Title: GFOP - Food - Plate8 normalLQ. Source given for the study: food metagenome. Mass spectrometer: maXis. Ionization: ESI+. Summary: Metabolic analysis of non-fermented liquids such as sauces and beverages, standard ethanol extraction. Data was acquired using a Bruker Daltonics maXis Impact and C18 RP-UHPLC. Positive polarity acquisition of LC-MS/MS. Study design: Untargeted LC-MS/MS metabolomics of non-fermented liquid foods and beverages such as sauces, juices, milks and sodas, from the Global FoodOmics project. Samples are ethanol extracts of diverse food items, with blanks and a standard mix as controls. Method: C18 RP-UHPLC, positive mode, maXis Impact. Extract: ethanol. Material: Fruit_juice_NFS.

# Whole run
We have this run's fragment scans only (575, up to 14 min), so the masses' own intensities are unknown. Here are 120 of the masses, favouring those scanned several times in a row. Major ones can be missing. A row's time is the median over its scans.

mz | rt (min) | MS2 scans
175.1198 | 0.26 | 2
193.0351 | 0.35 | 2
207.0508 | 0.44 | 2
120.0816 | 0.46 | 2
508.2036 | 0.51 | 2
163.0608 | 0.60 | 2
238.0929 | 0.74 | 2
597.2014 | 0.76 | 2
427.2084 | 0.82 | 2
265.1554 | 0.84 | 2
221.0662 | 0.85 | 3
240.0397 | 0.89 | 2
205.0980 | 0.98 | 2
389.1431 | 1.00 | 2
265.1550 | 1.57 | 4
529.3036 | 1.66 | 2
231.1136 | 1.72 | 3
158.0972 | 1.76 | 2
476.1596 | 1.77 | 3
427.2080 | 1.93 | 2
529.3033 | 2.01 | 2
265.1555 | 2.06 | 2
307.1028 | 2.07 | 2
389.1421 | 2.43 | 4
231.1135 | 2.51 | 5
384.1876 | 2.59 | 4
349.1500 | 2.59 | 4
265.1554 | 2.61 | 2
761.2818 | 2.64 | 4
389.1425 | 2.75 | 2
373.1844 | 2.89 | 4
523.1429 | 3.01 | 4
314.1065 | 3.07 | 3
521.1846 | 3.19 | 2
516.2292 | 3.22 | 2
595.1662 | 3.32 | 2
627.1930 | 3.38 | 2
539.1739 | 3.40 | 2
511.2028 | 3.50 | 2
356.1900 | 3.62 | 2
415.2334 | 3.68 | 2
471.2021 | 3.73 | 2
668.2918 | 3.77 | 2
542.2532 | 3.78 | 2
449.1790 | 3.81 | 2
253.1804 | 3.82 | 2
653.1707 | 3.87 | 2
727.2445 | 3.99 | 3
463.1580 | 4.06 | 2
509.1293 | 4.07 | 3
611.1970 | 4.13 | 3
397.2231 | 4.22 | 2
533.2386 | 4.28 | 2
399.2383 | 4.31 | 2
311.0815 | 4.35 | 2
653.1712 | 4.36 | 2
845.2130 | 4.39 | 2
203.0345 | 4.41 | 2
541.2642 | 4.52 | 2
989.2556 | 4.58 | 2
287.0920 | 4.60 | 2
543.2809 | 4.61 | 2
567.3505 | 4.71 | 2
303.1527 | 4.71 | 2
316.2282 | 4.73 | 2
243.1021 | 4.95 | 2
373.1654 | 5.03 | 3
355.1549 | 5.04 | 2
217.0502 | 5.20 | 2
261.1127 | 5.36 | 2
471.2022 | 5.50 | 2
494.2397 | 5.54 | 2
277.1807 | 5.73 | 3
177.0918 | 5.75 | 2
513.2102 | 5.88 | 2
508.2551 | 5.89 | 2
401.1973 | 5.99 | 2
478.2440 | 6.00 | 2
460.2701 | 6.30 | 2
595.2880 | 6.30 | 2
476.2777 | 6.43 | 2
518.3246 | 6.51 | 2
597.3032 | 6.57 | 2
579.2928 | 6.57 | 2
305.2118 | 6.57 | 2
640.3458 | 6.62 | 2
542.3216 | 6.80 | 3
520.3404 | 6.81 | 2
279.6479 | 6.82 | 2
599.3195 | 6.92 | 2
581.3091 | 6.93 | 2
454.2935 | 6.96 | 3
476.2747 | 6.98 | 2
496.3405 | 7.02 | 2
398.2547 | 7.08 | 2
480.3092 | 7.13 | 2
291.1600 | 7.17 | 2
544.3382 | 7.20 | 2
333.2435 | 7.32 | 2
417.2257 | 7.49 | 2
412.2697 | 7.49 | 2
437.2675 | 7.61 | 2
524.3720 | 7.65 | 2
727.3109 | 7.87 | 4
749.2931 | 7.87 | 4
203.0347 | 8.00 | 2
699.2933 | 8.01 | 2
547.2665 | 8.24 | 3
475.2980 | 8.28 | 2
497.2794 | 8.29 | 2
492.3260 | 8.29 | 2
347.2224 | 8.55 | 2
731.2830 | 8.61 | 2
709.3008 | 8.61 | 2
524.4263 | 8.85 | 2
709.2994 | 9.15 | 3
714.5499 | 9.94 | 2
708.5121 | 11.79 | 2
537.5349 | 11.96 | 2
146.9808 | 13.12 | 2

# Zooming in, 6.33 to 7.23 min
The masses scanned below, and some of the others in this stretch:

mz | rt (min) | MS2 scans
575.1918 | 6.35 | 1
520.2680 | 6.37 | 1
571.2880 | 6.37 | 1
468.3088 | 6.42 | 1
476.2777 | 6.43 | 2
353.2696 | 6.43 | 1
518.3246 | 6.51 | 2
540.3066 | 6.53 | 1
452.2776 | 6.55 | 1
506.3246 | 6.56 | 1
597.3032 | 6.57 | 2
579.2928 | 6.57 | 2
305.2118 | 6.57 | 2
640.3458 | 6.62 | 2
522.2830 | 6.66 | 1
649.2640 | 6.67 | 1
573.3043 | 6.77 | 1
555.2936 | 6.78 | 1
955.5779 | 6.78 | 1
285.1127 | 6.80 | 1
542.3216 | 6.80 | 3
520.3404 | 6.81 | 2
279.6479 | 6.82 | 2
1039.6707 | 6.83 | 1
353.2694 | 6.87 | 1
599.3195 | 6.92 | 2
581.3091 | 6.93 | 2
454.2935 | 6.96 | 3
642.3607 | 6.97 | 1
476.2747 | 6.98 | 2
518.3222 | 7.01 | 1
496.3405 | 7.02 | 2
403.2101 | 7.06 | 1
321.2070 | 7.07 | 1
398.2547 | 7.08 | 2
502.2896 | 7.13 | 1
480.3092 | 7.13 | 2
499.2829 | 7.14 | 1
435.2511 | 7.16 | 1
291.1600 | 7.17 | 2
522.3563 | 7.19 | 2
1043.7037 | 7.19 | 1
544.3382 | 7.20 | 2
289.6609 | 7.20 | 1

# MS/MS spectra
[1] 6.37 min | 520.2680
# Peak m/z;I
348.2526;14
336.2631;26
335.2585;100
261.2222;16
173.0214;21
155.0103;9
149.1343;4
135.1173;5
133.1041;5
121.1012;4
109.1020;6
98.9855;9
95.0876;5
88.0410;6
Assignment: The ion is C24H43NO9P+.
Peaks: 98.9855 = H4O4P+; 109.1020 = C8H13+; 135.1173 = C10H15+; 155.0103 = C3H8O5P+; 173.0214 = C3H10O6P+; 261.2222 = C18H29O+; 335.2585 = C21H35O3+

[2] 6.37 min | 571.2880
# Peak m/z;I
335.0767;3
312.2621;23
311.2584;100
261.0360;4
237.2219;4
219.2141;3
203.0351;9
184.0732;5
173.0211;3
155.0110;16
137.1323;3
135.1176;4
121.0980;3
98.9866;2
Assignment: Tentatively the lipid LPI 16:1 (C25H47O12P, [M+H]+).
Peaks: 155.0110 = C3H8O5P+; 203.0351 = C11H7O4+; 237.2219 = C16H29O+; 311.2584 = C19H35O3+

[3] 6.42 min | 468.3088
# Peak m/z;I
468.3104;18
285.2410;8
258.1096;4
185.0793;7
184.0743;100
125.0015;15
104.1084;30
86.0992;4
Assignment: Lipid: LPC 14:0 (C22H46NO7P, [M+H]+).
Peaks: 104.1084 = C5H14NO+; 184.0743 = C5H15NO4P+; 468.3104 = precursor

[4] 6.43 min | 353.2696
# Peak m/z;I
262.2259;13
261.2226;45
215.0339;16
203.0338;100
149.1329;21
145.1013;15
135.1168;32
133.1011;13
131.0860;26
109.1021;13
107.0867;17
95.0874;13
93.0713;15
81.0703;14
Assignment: Likely formula C21H36O4 ([M+H]+, ion C21H37O4+).
Peaks: 81.0703 = C6H9+; 107.0867 = C8H11+; 109.1021 = C8H13+; 131.0860 = C10H11+; 133.1011 = C10H13+; 135.1168 = C10H15+; 145.1013 = C11H13+; 149.1329 = C11H17+; 261.2226 = C18H29O+ (C3H8O3 lost)

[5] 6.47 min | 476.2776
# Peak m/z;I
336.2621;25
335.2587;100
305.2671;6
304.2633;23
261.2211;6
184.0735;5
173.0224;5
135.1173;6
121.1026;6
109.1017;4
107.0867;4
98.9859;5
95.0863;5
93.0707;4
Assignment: Level 3: LPE 18:3 | C23H42NO7P | [M+H]+.
Peaks: 93.0707 = C7H9+; 95.0863 = C7H11+; 109.1017 = C8H13+; 121.1026 = C9H13+; 135.1173 = C10H15+; 173.0224 = C3H10O6P+; 261.2211 = C18H29O+; 304.2633 = C20H34NO+; 335.2587 = C21H35O3+

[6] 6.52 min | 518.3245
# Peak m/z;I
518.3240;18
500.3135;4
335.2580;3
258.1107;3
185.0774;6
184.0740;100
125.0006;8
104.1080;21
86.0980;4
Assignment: lysophosphatidylcholine; LPC 18:3; C26H48NO7P; [M+H]+.
Peaks: 104.1080 = C5H14NO+; 125.0006 = C2H6O4P+; 184.0740 = C5H15NO4P+; 518.3240 = precursor

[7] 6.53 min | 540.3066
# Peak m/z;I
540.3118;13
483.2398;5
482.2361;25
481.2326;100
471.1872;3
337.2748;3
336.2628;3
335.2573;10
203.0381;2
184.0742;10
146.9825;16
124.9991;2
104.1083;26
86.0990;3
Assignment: Comes out with scan 6, and together they fit one molecule, C26H48NO7P, as [M+H]+ there and [M+Na]+ here. That would make the ion C26H48NNaO7P+.
Peaks: 104.1083 = C5H14NO+; 146.9825 = C2H5NaO4P+; 335.2573 = C19H36NaO3+; 481.2326 = C23H39NaO7P+ (C3H9N lost); 540.3118 = precursor

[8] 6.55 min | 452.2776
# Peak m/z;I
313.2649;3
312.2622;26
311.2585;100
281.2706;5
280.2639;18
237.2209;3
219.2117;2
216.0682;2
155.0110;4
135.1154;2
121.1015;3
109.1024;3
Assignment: [M+H]+ of LPE 16:1, C21H42NO7P (rule-based lipid annotation).
Peaks: 155.0110 = C3H8O5P+; 280.2639 = C18H34NO+; 311.2585 = C19H35O3+

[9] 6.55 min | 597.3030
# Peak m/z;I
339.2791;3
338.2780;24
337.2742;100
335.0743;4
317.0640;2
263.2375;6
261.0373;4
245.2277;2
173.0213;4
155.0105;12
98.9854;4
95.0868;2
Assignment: Tentatively the lipid LPI 18:2 (C27H49O12P, [M+H]+).
Peaks: 98.9854 = H4O4P+; 155.0105 = C3H8O5P+; 261.0373 = C6H14O9P+; 263.2375 = C18H31O+; 337.2742 = C21H37O3+

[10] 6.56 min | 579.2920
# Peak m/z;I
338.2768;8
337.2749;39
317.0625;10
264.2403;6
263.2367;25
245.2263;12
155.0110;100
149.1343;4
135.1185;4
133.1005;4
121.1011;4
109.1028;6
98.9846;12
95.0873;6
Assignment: Appears at about the same time as scan 9, and the two masses fit one molecule, C27H49O12P, as [M+H]+ there and [M+H-H2O]+ here. The ion is then C27H48O11P+.
Peaks: 98.9846 = H4O4P+; 121.1011 = C9H13+; 155.0110 = C3H8O5P+; 245.2263 = C18H29+; 263.2367 = C18H31O+; 337.2749 = C21H37O3+

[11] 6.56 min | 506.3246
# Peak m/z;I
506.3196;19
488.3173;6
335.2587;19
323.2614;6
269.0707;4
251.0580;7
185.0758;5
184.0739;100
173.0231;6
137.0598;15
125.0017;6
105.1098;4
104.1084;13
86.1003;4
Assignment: LPC 17:2, C25H48NO7P, [M+H]+; lysophosphatidylcholine by its class-specific fragments.
Peaks: 104.1084 = C5H14NO+; 137.0598 = C8H9O2+; 184.0739 = C5H15NO4P+; 335.2587 = C21H35O3+; 488.3173 = C25H47NO6P+ (H2O lost)

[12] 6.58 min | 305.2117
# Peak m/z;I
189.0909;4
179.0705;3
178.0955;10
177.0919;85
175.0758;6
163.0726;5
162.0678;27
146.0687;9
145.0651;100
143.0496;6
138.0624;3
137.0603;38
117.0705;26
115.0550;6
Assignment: Likely 8-Gingerol, CCCCCCCC(O)CC(=O)CCc1ccc(O)c(OC)c1 (C19H30O4, [M+H-H2O]+). Class: Phenols.
Ranked candidates for C19H30O4 [M+H-H2O]+: 8-Gingerol, CCCCCCCC(O)CC(=O)CCc1ccc(O)c(OC)c1, p=0.73; other, p=0.27
Peaks: 115.0550 = C9H7+; 117.0705 = C9H9+; 137.0603 = C8H9O2+; 143.0496 = C10H7O+; 145.0651 = C10H9O+; 162.0678 = C10H10O2+•; 175.0758 = C11H11O2+; 177.0919 = C11H13O2+; 189.0909 = C12H13O2+

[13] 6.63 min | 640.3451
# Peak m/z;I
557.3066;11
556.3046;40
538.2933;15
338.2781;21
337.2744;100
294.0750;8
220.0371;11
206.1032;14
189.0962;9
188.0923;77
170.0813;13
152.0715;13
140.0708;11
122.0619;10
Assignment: Likely formula C29H54NO12P ([M+H]+, ion C29H55NO12P+).
Ranked candidates for C29H54NO12P [M+H]+: CCCCCC=CCC=CCCCCCCCC(=O)OCC(O)COP(=O)(O)OCCNCC1(O)OCC(O)C(O)C1O, p=0.44; CCCCCC=CCC=CCCCCCCCC(=O)OC(CO)COP(=O)(O)OCCNCC1(O)OCC(O)C(O)C1O, p=0.27; Hexosyl LPE 18:2, CCCCCC=CCC=CCCCCCCCC(=O)OC(CO)COP(=O)(O)OCCNC1OC(CO)C(O)C(O)C1O, p=0.06; other, p=0.23
Peaks: 140.0708 = C7H10NO2+; 152.0715 = C8H10NO2+; 170.0813 = C8H12NO3+; 188.0923 = C8H14NO4+; 206.1032 = C8H16NO5+; 220.0371 = C7H11NO5P+; 294.0750 = C10H17NO7P+; 337.2744 = C21H37O3+; 538.2933 = C28H45NO7P+; 556.3046 = C28H47NO8P+

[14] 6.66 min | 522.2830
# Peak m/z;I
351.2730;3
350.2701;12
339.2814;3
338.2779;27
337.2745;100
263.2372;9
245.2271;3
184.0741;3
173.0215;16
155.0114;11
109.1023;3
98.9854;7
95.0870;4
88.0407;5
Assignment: Probably LPS 18:2, C24H44NO9P, as [M+H]+.
Peaks: 98.9854 = H4O4P+; 155.0114 = C3H8O5P+; 173.0215 = C3H10O6P+; 263.2372 = C18H31O+; 337.2745 = C21H37O3+; 350.2701 = C21H36NO3+

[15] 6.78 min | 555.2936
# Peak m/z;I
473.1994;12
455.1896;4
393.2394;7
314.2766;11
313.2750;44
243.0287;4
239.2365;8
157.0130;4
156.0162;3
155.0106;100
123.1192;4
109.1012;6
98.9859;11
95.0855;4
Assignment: Probably LPI 16:0, C25H49O12P, as [M+H-H2O]+.
Peaks: 109.1012 = C8H13+; 155.0106 = C3H8O5P+; 313.2750 = C19H37O3+; 393.2394 = C19H38O6P+

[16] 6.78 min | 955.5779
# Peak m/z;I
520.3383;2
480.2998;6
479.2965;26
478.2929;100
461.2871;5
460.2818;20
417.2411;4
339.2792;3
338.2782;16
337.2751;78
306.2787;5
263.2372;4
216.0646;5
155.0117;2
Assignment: Tentative composition C46H89N2O14P2+. Class: Glycerophospholipids.
Peaks: 216.0646 = C5H15NO6P+; 263.2372 = C18H31O+; 306.2787 = C20H36NO+; 337.2751 = C21H37O3+

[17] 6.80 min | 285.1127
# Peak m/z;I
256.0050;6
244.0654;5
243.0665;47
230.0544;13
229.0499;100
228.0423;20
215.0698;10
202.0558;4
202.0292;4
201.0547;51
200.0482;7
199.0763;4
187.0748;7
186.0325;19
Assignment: Tentatively 4-methoxy-6-(2-methylbut-3-en-2-yl)furo[3,2-g]chromen-7-one, C=CC(C)(C)c1cc2c(OC)c3ccoc3cc2oc1=O (C17H16O4, [M+H]+). Class: Coumarins and derivatives.
Ranked candidates for C17H16O4 [M+H]+: 4-methoxy-6-(2-methylbut-3-en-2-yl)furo[3,2-g]chromen-7-one, C=CC(C)(C)c1cc2c(OC)c3ccoc3cc2oc1=O, p=0.56; other, p=0.44
Peaks: 186.0325 = C11H6O3+•; 199.0763 = C13H11O2+ (C4H6O2 lost); 201.0547 = C12H9O3+ (C5H8O lost); 228.0423 = C13H8O4+•; 229.0499 = C13H9O4+ (C4H8 lost); 243.0665 = C14H11O4+ (C3H6 lost)

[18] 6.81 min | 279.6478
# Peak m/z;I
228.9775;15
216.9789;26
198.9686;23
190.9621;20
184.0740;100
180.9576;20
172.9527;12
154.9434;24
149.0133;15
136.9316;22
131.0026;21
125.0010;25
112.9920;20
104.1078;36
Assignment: Formula: undetermined. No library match.

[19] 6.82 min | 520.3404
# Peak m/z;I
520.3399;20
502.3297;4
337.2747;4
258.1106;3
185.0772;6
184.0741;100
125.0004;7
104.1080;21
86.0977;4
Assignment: [M+H]+ of LPC 18:2, C26H50NO7P (rule-based lipid annotation). Double-bond position and branching are not determined.
Peaks: 104.1080 = C5H14NO+; 125.0004 = C2H6O4P+; 184.0741 = C5H15NO4P+; 502.3297 = C26H49NO6P+ (H2O lost); 520.3399 = precursor

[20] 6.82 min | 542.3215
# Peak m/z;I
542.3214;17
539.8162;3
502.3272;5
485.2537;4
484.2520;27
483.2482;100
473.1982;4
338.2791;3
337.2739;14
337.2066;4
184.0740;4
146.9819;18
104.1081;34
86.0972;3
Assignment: Comes out with scan 19, and together they fit one molecule, C26H50NO7P, as [M+H]+ there and [M+Na]+ here. So this ion is probably C26H50NNaO7P+.
Peaks: 104.1081 = C5H14NO+; 146.9819 = C2H5NaO4P+; 483.2482 = C23H41NaO7P+ (C3H9N lost); 542.3214 = precursor

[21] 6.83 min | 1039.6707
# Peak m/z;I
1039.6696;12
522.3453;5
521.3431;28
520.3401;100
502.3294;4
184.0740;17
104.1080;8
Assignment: Comes out with scan 19, and the two masses fit one molecule, C26H50NO7P, as [M+H]+ there and [2M+H]+ here. That would make the ion C52H101N2O14P2+.

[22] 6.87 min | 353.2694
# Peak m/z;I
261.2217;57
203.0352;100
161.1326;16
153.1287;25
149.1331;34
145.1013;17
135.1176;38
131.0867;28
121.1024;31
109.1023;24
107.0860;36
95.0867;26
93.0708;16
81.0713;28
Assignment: Likely formula C21H36O4 ([M+H]+, ion C21H37O4+).
Peaks: 93.0708 = C7H9+; 95.0867 = C7H11+; 107.0860 = C8H11+; 109.1023 = C8H13+; 121.1024 = C9H13+; 131.0867 = C10H11+; 135.1176 = C10H15+; 145.1013 = C11H13+; 149.1331 = C11H17+; 153.1287 = C10H17O+; 161.1326 = C12H17+; 261.2217 = C18H29O+ (C3H8O3 lost)

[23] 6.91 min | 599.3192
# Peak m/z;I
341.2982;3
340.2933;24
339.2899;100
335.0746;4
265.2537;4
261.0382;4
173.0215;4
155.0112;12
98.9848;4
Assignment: Likely formula C27H51O12P ([M+H]+, ion C27H52O12P+).
Peaks: 155.0112 = C3H8O5P+; 265.2537 = C18H33O+; 335.0746 = C9H20O11P+; 339.2899 = C21H39O3+

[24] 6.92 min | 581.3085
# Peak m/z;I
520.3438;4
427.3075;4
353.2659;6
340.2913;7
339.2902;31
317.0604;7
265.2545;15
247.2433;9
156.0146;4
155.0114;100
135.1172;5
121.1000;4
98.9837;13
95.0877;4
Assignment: Tentatively the lipid LPI 18:1 (C27H51O12P, [M+H-H2O]+).
Peaks: 98.9837 = H4O4P+; 135.1172 = C10H15+; 155.0114 = C3H8O5P+; 247.2433 = C18H31+; 265.2545 = C18H33O+; 339.2902 = C21H39O3+; 427.3075 = C24H43O6+

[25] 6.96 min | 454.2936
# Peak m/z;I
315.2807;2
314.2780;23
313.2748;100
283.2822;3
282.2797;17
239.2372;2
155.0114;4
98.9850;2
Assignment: lysophosphatidylethanolamine; LPE 16:0; C21H44NO7P; [M+H]+.
Peaks: 155.0114 = C3H8O5P+; 282.2797 = C18H36NO+; 313.2748 = C19H37O3+

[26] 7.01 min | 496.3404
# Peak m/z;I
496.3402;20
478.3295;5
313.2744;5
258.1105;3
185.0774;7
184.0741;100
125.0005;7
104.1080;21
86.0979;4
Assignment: LPC 16:0, C24H50NO7P, [M+H]+; lysophosphatidylcholine by its class-specific fragments. Branching and the place of the chain on the backbone are not determined.
Peaks: 104.1080 = C5H14NO+; 125.0005 = C2H6O4P+; 184.0741 = C5H15NO4P+; 313.2744 = C19H37O3+; 478.3295 = C24H49NO6P+ (H2O lost); 496.3402 = precursor

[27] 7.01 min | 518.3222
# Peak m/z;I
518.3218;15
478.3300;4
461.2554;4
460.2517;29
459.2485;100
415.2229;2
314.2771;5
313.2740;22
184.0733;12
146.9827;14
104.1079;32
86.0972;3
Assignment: Appears at about the same time as scan 26, and the two masses fit one molecule, C24H50NO7P, as [M+H]+ there and [M+Na]+ here. [M+Na]+ of C24H50NO7P. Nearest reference: LPC 16:0; the fit is partial. Branching and the place of the chain on the backbone are not determined.
Peaks: 86.0972 = C5H12N+; 104.1079 = C5H14NO+; 146.9827 = C2H5NaO4P+; 313.2740 = C19H37O3+; 415.2229 = C19H37NaO6P+; 459.2485 = C21H41NaO7P+ (C3H9N lost); 518.3218 = precursor

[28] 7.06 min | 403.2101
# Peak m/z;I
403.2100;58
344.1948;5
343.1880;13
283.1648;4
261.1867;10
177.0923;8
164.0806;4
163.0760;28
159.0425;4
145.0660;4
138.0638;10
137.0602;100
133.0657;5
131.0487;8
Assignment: Likely Diacetoxy-6-gingerdiol, CCCCCC(CC(CCc1ccc(O)c(OC)c1)OC(C)=O)OC(C)=O or a close isomer (C21H32O6, [M+Na]+). Class: Fatty Acyls.
Peaks: 131.0487 = C9H7O+; 133.0657 = C9H9O+; 137.0602 = C8H9O2+; 145.0660 = C10H9O+; 159.0425 = C8H8NaO2+; 163.0760 = C10H11O2+; 177.0923 = C11H13O2+; 261.1867 = C17H25O2+; 343.1880 = C19H28NaO4+ (C2H4O2 lost); 403.2100 = precursor

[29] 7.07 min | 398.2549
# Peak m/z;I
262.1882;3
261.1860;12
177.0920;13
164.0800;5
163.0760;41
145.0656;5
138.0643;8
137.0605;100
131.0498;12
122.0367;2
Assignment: Elutes with scan 28, and together they fit one molecule, C21H32O6, as [M+Na]+ there and [M+NH4]+ here. [M+NH4]+ of C21H32O6; a weak lead is Diacetoxy-6-gingerdiol, CCCCCC(CC(CCc1ccc(O)c(OC)c1)OC(C)=O)OC(C)=O or something close to it. Class: Fatty Acyls.
Peaks: 131.0498 = C9H7O+; 137.0605 = C8H9O2+; 145.0656 = C10H9O+; 163.0760 = C10H11O2+; 177.0920 = C11H13O2+; 261.1860 = C17H25O2+

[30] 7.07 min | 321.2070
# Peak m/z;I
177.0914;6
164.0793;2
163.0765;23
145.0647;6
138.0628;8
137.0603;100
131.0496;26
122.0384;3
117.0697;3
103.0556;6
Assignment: The ion is C19H29O4+.
Peaks: 103.0556 = C8H7+; 131.0496 = C9H7O+; 137.0603 = C8H9O2+; 145.0647 = C10H9O+; 163.0765 = C10H11O2+; 177.0914 = C11H13O2+

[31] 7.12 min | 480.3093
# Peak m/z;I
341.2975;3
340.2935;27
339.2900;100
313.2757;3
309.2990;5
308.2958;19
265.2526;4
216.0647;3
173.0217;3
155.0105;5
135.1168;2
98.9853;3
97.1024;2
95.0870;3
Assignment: LPE 18:1, C23H46NO7P, [M+H]+; lysophosphatidylethanolamine by its class-specific fragments.
Peaks: 155.0105 = C3H8O5P+; 308.2958 = C20H38NO+; 339.2900 = C21H39O3+

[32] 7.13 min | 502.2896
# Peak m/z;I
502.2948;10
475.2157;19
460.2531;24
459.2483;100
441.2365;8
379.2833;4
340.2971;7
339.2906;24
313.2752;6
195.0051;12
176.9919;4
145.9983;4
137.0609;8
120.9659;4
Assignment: Appears at about the same time as scan 31, and the two masses fit one molecule, C23H46NO7P, as [M+H]+ there and [M+Na]+ here. Tentative: LPE 18:1 (C23H46NO7P, [M+Na]+). Double-bond position and branching are not determined. (lysophosphatidylethanolamine).
Peaks: 145.9983 = C2H6NNaO3P+; 339.2906 = C21H39O3+; 379.2833 = C21H40NaO4+; 459.2483 = C21H41NaO7P+ (C2H5N lost); 502.2948 = precursor

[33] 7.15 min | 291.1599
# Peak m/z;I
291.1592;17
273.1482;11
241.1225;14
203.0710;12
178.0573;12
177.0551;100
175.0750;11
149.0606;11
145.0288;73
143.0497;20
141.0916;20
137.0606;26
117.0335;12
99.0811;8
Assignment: Likely 1-Dehydro-[6]-gingerdione, CCCCCC(O)=CC(=O)C=Cc1ccc(O)c(OC)c1 (C17H22O4, [M+H]+).
Ranked candidates for C17H22O4 [M+H]+: 1-Dehydro-[6]-gingerdione, CCCCCC(O)=CC(=O)C=Cc1ccc(O)c(OC)c1, p=0.74; other, p=0.26
Peaks: 99.0811 = C6H11O+; 117.0335 = C8H5O+; 137.0606 = C8H9O2+; 141.0916 = C8H13O2+; 143.0497 = C10H7O+; 145.0288 = C9H5O2+; 149.0606 = C9H9O2+; 177.0551 = C10H9O3+ feruloyl acylium; 203.0710 = C12H11O3+ (C5H12O lost); 241.1225 = C16H17O2+; 273.1482 = C17H21O3+ (H2O lost); 291.1592 = precursor

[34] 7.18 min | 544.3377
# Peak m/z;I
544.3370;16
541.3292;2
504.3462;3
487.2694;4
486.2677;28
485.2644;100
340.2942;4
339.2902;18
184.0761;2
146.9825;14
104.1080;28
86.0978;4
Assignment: Likely formula C26H52NO7P ([M+Na]+, ion C26H52NNaO7P+). Class: Glycerophospholipids.
Peaks: 104.1080 = C5H14NO+; 146.9825 = C2H5NaO4P+; 485.2644 = C23H43NaO7P+ (C3H9N lost)

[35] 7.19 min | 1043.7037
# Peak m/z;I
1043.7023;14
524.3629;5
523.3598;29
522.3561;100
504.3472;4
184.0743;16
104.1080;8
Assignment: Appears at about the same time as scan 34, and the two masses fit one molecule, C26H52NO7P, as [M+Na]+ there and [2M+H]+ here. The ion is then C52H105N2O14P2+.

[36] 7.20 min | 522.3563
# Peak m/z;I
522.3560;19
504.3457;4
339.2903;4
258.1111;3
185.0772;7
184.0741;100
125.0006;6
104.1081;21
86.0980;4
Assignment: Appears at about the same time as scan 34, and the two masses fit one molecule, C26H52NO7P, as [M+Na]+ there and [M+H]+ here. Lipid: LPC 18:1 (C26H52NO7P, [M+H]+).
Peaks: 104.1081 = C5H14NO+; 125.0006 = C2H6O4P+; 184.0741 = C5H15NO4P+; 339.2903 = C21H39O3+; 504.3457 = C26H51NO6P+ (H2O lost); 522.3560 = precursor

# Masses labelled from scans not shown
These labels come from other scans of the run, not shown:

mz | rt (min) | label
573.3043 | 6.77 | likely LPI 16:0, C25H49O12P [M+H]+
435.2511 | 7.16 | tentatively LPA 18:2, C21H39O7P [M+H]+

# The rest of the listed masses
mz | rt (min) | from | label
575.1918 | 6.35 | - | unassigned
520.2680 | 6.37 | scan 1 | C24H43NO9P+
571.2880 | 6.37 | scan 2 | tentatively LPI 16:1, C25H47O12P [M+H]+
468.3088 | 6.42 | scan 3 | LPC 14:0, C22H46NO7P [M+H]+
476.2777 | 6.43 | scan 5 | LPE 18:3, C23H42NO7P [M+H]+
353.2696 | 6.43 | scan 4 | probably C21H36O4 [M+H]+
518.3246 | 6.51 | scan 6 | LPC 18:3, C26H48NO7P [M+H]+
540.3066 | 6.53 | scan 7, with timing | probably [M+Na]+ of the molecule that gives 518.3246 (LPC 18:3)
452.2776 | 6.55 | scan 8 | LPE 16:1, C21H42NO7P [M+H]+
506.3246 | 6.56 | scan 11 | LPC 17:2, C25H48NO7P [M+H]+
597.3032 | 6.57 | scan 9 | tentatively LPI 18:2, C27H49O12P [M+H]+
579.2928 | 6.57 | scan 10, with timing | probably [M+H-H2O]+ of the molecule that gives 597.3032 (tentatively LPI 18:2)
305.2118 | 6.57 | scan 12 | likely 8-Gingerol, C19H30O4 [M+H-H2O]+
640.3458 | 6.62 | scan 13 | probably C29H54NO12P [M+H]+
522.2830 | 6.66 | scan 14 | likely LPS 18:2, C24H44NO9P [M+H]+
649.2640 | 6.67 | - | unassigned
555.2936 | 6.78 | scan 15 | likely LPI 16:0, C25H49O12P [M+H-H2O]+
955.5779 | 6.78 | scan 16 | tentatively C46H89N2O14P2+
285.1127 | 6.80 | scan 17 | tentatively 4-methoxy-6-(2-methylbut-3-en-2-yl)furo[3,2-g]chromen-7-one, C17H16O4 [M+H]+
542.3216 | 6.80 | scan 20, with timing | probably [M+Na]+ of the molecule that gives 520.3404 (LPC 18:2)
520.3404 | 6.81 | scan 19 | LPC 18:2, C26H50NO7P [M+H]+
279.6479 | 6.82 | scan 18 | unassigned
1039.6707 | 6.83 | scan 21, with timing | probably [2M+H]+ of the molecule that gives 520.3404 (LPC 18:2)
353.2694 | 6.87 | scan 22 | probably C21H36O4 [M+H]+
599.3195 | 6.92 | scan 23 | probably C27H51O12P [M+H]+
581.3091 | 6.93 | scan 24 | tentatively LPI 18:1, C27H51O12P [M+H-H2O]+
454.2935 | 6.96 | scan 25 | LPE 16:0, C21H44NO7P [M+H]+
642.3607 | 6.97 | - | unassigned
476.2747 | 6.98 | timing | probably [M+Na]+ of the molecule that gives 454.2935 (LPE 16:0)
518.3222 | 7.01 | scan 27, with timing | probably [M+Na]+ of the molecule that gives 496.3405 (LPC 16:0)
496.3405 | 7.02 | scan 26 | LPC 16:0, C24H50NO7P [M+H]+
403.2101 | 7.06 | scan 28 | likely Diacetoxy-6-gingerdiol or an isomer, C21H32O6 [M+Na]+
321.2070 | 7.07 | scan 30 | C19H29O4+
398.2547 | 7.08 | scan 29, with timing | probably [M+NH4]+ of the molecule that gives 403.2101 (likely Diacetoxy-6-gingerdiol or an isomer)
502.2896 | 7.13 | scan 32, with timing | probably [M+Na]+ of the molecule that gives 480.3092 (LPE 18:1)
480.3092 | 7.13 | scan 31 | LPE 18:1, C23H46NO7P [M+H]+
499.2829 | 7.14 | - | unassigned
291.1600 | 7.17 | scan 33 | likely 1-Dehydro-[6]-gingerdione, C17H22O4 [M+H]+
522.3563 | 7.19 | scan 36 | LPC 18:1, C26H52NO7P [M+H]+
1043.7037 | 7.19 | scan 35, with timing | probably [2M+H]+ of the molecule that gives 522.3563 (LPC 18:1)
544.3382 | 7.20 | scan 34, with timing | probably [M+Na]+ of the molecule that gives 522.3563 (LPC 18:1)
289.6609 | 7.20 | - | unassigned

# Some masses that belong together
- At 6.51 min, 2 masses probably come from one molecule, LPC 18:3 (C26H48NO7P): 518.3246 [M+H]+ and 540.3066 [M+Na]+.
- At 6.57 min, 2 masses probably come from one molecule, tentatively LPI 18:2 (C27H49O12P): 597.3032 [M+H]+ and 579.2928 [M+H-H2O]+.
- At 6.81 min, 3 masses probably come from one molecule, LPC 18:2 (C26H50NO7P): 520.3404 [M+H]+, 542.3216 [M+Na]+ and 1039.6707 [2M+H]+.
- At 6.96 min, 2 masses probably come from one molecule, LPE 16:0 (C21H44NO7P): 454.2935 [M+H]+ and 476.2747 [M+Na]+.
- At 7.02 min, 2 masses probably come from one molecule, LPC 16:0 (C24H50NO7P): 496.3405 [M+H]+ and 518.3222 [M+Na]+.
- At 7.06 min, 2 masses probably come from one molecule, likely Diacetoxy-6-gingerdiol or an isomer (C21H32O6): 403.2101 [M+Na]+ and 398.2547 [M+NH4]+.
- At 7.13 min, 2 masses probably come from one molecule, LPE 18:1 (C23H46NO7P): 480.3092 [M+H]+ and 502.2896 [M+Na]+.
- At 7.19 min, 3 masses probably come from one molecule, LPC 18:1 (C26H52NO7P): 522.3563 [M+H]+, 544.3382 [M+Na]+ and 1043.7037 [2M+H]+.